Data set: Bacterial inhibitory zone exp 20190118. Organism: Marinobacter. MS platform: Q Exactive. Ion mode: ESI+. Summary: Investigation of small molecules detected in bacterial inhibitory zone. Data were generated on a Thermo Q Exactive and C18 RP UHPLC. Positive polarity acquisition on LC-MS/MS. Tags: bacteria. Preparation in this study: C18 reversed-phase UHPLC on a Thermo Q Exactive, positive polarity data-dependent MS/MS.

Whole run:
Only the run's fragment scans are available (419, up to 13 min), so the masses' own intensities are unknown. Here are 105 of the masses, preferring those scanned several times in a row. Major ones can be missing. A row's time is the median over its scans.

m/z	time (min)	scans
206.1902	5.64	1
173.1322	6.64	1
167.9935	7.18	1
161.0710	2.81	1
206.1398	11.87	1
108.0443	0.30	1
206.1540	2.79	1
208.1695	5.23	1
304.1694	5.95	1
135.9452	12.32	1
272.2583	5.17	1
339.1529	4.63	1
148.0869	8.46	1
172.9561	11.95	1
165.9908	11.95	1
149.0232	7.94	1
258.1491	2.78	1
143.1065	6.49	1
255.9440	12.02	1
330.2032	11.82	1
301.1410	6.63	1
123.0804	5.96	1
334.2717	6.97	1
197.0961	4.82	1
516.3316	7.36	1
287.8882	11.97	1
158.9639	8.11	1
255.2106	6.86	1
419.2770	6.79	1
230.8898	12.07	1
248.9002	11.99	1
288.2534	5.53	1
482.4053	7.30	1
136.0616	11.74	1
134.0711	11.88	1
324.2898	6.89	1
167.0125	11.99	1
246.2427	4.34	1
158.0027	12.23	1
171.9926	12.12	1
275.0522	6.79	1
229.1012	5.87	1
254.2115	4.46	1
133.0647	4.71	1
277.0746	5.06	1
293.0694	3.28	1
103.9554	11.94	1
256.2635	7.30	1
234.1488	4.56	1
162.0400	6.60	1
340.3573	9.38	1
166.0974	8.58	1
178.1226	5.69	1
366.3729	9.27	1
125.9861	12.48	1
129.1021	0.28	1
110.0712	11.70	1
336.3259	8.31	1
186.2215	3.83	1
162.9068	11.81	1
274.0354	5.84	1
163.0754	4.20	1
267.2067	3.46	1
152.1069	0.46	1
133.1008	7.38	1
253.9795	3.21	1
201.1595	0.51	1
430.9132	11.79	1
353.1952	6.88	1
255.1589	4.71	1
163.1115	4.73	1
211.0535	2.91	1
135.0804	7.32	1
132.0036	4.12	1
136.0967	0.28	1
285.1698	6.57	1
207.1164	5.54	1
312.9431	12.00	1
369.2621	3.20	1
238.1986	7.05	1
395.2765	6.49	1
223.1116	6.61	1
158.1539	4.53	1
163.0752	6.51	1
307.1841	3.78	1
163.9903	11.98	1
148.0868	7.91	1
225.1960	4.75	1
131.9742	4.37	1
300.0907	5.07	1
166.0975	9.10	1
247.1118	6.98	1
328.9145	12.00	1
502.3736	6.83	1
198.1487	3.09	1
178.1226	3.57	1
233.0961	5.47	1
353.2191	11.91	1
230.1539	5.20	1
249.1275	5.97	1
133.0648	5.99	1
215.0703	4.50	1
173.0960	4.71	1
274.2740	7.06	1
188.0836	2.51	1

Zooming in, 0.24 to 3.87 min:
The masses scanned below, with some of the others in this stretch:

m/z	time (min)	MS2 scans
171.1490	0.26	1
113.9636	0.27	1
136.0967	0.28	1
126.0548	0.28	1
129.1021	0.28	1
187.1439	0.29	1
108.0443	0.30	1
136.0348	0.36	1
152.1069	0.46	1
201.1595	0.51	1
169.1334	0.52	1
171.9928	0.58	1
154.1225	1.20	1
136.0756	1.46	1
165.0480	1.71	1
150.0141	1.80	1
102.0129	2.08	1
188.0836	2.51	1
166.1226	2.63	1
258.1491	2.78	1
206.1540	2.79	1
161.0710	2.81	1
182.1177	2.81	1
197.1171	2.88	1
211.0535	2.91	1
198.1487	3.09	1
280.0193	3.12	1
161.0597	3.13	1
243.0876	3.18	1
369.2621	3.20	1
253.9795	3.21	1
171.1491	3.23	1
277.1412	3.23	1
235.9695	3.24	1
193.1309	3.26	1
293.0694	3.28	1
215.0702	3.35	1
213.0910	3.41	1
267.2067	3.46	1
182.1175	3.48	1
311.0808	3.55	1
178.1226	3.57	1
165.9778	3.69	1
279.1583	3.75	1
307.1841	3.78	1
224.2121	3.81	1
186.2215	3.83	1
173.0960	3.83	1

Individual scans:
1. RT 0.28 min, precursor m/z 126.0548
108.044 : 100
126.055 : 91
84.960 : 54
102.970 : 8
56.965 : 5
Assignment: Ion C6H8NO2+, likely [M+H]+ of C6H7NO2; structure open. Confidence 0.94. Class: Phenols.
Assigned peaks:
- m/z 108.044 C6H6NO+
- m/z 126.055 C6H8NO2+ precursor
Ranked candidates for C6H7NO2 [M+H]+:
- 4-aminobenzene-1,3-diol, Nc1ccc(O)cc1O: 15%
- 4-Aminocatechol, Nc1ccc(O)c(O)c1: 12%
- 3-aminobenzene-1,2-diol, Nc1cccc(O)c1O: 7%
- 2-aminobenzene-1,3-diol, Nc1c(O)cccc1O: 5%
- aminohydroquinone, Nc1cc(O)ccc1O: 4%
- none of these: 57%

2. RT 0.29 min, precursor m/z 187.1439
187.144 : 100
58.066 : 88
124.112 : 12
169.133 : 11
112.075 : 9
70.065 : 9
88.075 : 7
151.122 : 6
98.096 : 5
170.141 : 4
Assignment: The ion is C9H19N2O2+. Confidence 0.99.
Assigned peaks:
- m/z 58.066 C3H8N+
- m/z 70.065 C4H8N+
- m/z 88.075 C4H10NO+
- m/z 98.096 C6H12N+
- m/z 112.075 C6H10NO+
- m/z 124.112 C8H14N+
- m/z 151.122 C9H15N2+
- m/z 169.133 C9H17N2O+
- m/z 187.144 C9H19N2O2+ precursor

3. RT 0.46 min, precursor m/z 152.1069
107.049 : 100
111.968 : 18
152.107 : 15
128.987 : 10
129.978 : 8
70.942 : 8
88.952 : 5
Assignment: The ion is C9H14NO+. Confidence 0.95.
Assigned peaks:
- m/z 107.049 C7H7O+
- m/z 152.107 C9H14NO+ precursor

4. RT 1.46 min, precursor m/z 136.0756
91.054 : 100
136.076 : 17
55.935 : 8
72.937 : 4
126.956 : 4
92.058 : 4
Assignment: The ion is C8H10NO+. Confidence 0.99. Class: Benzene and substituted derivatives.
Assigned peaks:
- m/z 91.054 C7H7+
- m/z 136.076 C8H10NO+ precursor

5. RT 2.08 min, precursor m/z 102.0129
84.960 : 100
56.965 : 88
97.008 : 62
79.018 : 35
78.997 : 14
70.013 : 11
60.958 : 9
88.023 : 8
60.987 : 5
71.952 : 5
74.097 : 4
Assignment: Likely inorganic or metal-containing ion. Confidence 0.80.

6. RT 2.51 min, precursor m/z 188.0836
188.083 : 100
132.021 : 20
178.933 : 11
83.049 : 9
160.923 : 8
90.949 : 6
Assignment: Ion formula probably C9H15ClNO+. Confidence 0.62.
Assigned peaks:
- m/z 83.049 C5H7O+
- m/z 132.021 C5H7ClNO+
- m/z 188.083 C9H15ClNO+ precursor

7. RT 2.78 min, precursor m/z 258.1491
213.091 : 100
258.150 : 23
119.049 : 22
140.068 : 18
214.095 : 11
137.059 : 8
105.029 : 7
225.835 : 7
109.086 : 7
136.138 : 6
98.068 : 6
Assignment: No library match. Tentative formulas, best first: C16H20NO2+ 0.81. If right, neutral C16H19NO2, [M+H]+. Under C16H20NO2+: fragment formulas: 213.091 C14H13O2+, 137.059 C8H9O2+, 119.049 C8H7O+. Mass differences fit C2H7N to 213.091.

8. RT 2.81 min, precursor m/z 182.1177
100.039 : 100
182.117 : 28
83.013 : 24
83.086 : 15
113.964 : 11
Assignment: Ion C10H16NO2+, likely [M+H]+ of C10H15NO2; structure open. Confidence 0.92.
Assigned peaks:
- m/z 83.013 C4H3O2+
- m/z 83.086 C6H11+
- m/z 100.039 C4H6NO2+
- m/z 182.117 C10H16NO2+ precursor
Ranked candidates for C10H15NO2 [M+H]+:
- O=CC=CC(=O)NC1CCCCC1 (in silico): 14%
- none of these: 86%

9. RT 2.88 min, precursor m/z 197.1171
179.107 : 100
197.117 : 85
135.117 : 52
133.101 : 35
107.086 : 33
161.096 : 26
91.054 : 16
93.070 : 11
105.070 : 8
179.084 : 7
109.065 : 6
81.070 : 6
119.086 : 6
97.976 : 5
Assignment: Putatively Loliolide (C11H16O3, [M+H]+): CC1(C)CC(O)CC2(C)OC(=O)C=C12.
Assigned peaks:
- m/z 81.070 C6H9+
- m/z 91.054 C7H7+
- m/z 93.070 C7H9+
- m/z 105.070 C8H9+
- m/z 107.086 C8H11+
- m/z 109.065 C7H9O+
- m/z 119.086 C9H11+
- m/z 133.101 C10H13+
- m/z 135.117 C10H15+
- m/z 161.096 C11H13O+
- m/z 179.107 C11H15O2+
- m/z 197.117 C11H17O3+ precursor

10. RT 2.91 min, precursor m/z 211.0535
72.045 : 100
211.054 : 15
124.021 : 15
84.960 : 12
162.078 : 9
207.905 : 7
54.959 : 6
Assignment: Ion formula probably C9H11N2O2S+. Confidence 0.51.
Assigned peaks:
- m/z 72.045 C3H6NO+
- m/z 124.021 C6H6NS+
- m/z 211.054 C9H11N2O2S+ precursor

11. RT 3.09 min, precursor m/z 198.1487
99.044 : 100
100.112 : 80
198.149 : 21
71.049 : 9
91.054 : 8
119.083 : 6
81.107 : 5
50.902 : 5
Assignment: Ion C11H20NO2+, likely [M+H]+ of C11H19NO2; structure open. Confidence 0.96.
Assigned peaks:
- m/z 71.049 C4H7O+
- m/z 91.054 C7H7+
- m/z 99.044 C5H7O2+
- m/z 100.112 C6H14N+
- m/z 198.149 C11H20NO2+ precursor
Ranked candidates for C11H19NO2 [M+H]+:
- N-cyclohexyl-4-oxopentanamide, CC(=O)CCC(=O)NC1CCCCC1: 36%
- none of these: 64%

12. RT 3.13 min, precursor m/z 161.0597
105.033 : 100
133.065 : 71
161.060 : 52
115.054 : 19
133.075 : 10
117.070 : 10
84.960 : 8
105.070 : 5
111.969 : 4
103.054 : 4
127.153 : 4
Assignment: The ion is C10H9O2+. Confidence 1.00.
Assigned peaks:
- m/z 103.054 C8H7+
- m/z 105.033 C7H5O+
- m/z 105.070 C8H9+
- m/z 115.054 C9H7+
- m/z 117.070 C9H9+
- m/z 133.065 C9H9O+
- m/z 161.060 C10H9O2+ precursor

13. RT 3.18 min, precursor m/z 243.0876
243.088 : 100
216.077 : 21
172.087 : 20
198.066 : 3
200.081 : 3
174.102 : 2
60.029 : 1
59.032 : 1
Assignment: [M+H]+ of C12H10N4O2: lumichrome, Cc1cc2nc3[nH]c(=O)[nH]c(=O)c3nc2cc1C. Confidence 0.95. Class: Pteridines and derivatives.
Assigned peaks:
- m/z 172.087 C10H10N3+
- m/z 198.066 C11H8N3O+
- m/z 200.081 C11H10N3O+
- m/z 216.077 C11H10N3O2+
- m/z 243.088 C12H11N4O2+ precursor
Ranked candidates for C12H10N4O2 [M+H]+:
- lumichrome, Cc1cc2nc3[nH]c(=O)[nH]c(=O)c3nc2cc1C: 95%
- none of these: 5%

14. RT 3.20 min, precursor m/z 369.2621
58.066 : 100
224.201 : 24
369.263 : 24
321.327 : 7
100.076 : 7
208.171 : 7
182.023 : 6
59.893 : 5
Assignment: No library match. No formula scored well. By mass alone: 100.076 C5H10NO+, 58.066 C3H8N+.

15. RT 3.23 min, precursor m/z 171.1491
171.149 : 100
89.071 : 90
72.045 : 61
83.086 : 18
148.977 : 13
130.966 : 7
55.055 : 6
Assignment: Ion C9H19N2O+, likely [M+H]+ of C9H18N2O; structure open. Confidence 0.89.
Assigned peaks:
- m/z 55.055 C4H7+
- m/z 72.045 C3H6NO+
- m/z 83.086 C6H11+
- m/z 89.071 C3H9N2O+
- m/z 171.149 C9H19N2O+ precursor
Ranked candidates for C9H18N2O [M+H]+:
- 3-Cyclohexyl-1,1-dimethylurea, CN(C)C(=O)NC1CCCCC1: 28%
- none of these: 72%

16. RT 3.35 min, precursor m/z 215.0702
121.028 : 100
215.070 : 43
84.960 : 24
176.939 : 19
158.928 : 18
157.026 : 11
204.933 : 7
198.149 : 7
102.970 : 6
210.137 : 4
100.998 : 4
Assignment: Ion C13H11O3+, likely [M+H]+ of C13H10O3; structure open. Confidence 0.97.
Assigned peaks:
- m/z 121.028 C7H5O2+
- m/z 215.070 C13H11O3+ precursor
Ranked candidates for C13H10O3 [M+H]+:
- Phenyl salicylate, O=C(Oc1ccccc1)c1ccccc1O: 22%
- 4,4'-Dihydroxybenzophenone, O=C(c1ccc(O)cc1)c1ccc(O)cc1: 19%
- 2,4'-Dihydroxybenzophenone, O=C(c1ccc(O)cc1)c1ccccc1O: 12%
- 2,2'-Dihydroxybenzophenone, O=C(c1ccccc1O)c1ccccc1O: 8%
- none of these: 39%

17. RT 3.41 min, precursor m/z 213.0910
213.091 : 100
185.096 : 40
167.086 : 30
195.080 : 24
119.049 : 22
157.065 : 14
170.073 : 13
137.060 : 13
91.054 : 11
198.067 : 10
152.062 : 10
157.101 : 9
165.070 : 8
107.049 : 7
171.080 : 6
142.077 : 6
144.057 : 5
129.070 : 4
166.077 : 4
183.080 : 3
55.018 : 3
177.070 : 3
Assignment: The ion is C14H13O2+. Confidence 1.00.
Assigned peaks:
- m/z 55.018 C3H3O+
- m/z 91.054 C7H7+
- m/z 107.049 C7H7O+
- m/z 119.049 C8H7O+
- m/z 129.070 C10H9+
- m/z 137.060 C8H9O2+
- m/z 142.077 C11H10+•
- m/z 144.057 C10H8O+•
- m/z 152.062 C12H8+•
- m/z 157.065 C11H9O+
- m/z 157.101 C12H13+
- m/z 165.070 C13H9+
- m/z 167.086 C13H11+
- m/z 170.073 C12H10O+•
- m/z 171.080 C12H11O+
- m/z 177.070 C14H9+
- m/z 183.080 C13H11O+
- m/z 185.096 C13H13O+
- m/z 195.080 C14H11O+
- m/z 198.067 C13H10O2+•
- m/z 213.091 C14H13O2+ precursor

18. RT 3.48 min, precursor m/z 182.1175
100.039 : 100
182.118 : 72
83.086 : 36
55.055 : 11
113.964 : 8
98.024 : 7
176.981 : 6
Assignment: Ion C10H16NO2+, likely [M+H]+ of C10H15NO2; structure open. Confidence 0.90.
Assigned peaks:
- m/z 55.055 C4H7+
- m/z 83.086 C6H11+
- m/z 98.024 C4H4NO2+
- m/z 100.039 C4H6NO2+
- m/z 182.118 C10H16NO2+ precursor
Ranked candidates for C10H15NO2 [M+H]+:
- O=CC=CC(=O)NC1CCCCC1 (in silico): 14%
- none of these: 86%

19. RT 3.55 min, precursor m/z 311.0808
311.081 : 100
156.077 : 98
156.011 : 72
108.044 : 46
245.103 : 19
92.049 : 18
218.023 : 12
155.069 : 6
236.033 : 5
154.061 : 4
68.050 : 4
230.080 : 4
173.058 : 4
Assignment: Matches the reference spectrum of Sulfadimethoxine. Formula C12H14N4O4S, ion [M+H]+, structure COc1cc(NS(=O)(=O)c2ccc(N)cc2)nc(OC)n1. Ambiguous: Sulfadoxine (COc1ncnc(NS(=O)(=O)c2ccc(N)cc2)c1OC) fits too.
Assigned peaks:
- m/z 68.050 C4H6N+
- m/z 92.049 C6H6N+
- m/z 108.044 C6H6NO+
- m/z 154.061 C6H8N3O2+
- m/z 156.011 C6H6NO2S+
- m/z 156.077 C6H10N3O2+
- m/z 218.023 C6H8N3O4S+
- m/z 245.103 C12H13N4O2+
- m/z 311.081 C12H15N4O4S+ precursor

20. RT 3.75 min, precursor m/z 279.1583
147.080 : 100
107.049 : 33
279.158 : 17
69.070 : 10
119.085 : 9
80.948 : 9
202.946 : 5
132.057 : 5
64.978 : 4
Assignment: The ion is C16H23O4+. Confidence 1.00.
Assigned peaks:
- m/z 69.070 C5H9+
- m/z 107.049 C7H7O+
- m/z 119.085 C9H11+
- m/z 147.080 C10H11O+
- m/z 279.158 C16H23O4+ precursor

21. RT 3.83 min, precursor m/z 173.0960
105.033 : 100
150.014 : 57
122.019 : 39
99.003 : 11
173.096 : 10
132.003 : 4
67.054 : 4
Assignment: The ion is C12H13O+.

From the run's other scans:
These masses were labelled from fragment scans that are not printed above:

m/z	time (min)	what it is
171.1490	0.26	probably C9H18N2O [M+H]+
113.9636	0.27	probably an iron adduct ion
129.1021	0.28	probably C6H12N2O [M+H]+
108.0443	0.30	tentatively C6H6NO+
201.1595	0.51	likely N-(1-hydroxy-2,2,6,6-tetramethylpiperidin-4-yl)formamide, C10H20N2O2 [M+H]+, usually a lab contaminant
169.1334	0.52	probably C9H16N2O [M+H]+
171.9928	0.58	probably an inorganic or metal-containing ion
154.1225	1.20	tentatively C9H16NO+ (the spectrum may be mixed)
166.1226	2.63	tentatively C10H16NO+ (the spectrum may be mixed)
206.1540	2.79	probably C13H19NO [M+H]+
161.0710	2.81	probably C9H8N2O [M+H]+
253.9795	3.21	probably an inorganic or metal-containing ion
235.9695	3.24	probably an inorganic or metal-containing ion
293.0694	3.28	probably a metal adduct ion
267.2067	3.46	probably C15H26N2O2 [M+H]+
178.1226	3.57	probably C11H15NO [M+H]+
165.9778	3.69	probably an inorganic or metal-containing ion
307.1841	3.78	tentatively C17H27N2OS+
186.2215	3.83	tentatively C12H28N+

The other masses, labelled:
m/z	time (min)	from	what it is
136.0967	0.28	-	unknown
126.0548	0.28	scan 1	probably C6H7NO2 [M+H]+
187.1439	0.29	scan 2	C9H19N2O2+
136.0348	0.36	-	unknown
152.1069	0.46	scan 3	C9H14NO+
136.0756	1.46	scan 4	C8H10NO+
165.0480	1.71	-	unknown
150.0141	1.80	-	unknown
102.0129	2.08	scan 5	probably an inorganic or metal-containing ion
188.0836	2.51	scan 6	tentatively C9H15ClNO+
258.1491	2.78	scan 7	unknown
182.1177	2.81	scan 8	probably C10H15NO2 [M+H]+
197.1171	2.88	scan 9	putatively Loliolide, C11H16O3 [M+H]+
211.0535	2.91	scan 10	tentatively C9H11N2O2S+
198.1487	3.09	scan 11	probably C11H19NO2 [M+H]+
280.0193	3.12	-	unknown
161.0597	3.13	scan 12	C10H9O2+
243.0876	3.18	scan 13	lumichrome, C12H10N4O2 [M+H]+
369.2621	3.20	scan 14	unknown
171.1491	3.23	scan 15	probably C9H18N2O [M+H]+
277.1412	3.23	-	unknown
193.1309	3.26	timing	probably [M+Na]+ of the molecule that gives 171.1491 (C9H18N2O)
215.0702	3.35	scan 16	probably C13H10O3 [M+H]+
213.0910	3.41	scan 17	C14H13O2+
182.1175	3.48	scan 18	probably C10H15NO2 [M+H]+
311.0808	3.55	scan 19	putatively Sulfadimethoxine or an isomer, C12H14N4O4S [M+H]+, often an added standard
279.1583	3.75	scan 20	C16H23O4+
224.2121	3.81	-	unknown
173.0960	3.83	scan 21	probably C12H13O+

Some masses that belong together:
- At 3.23 min, 2 masses probably come from one molecule, C9H18N2O: 171.1491 [M+H]+ and 193.1309 [M+Na]+.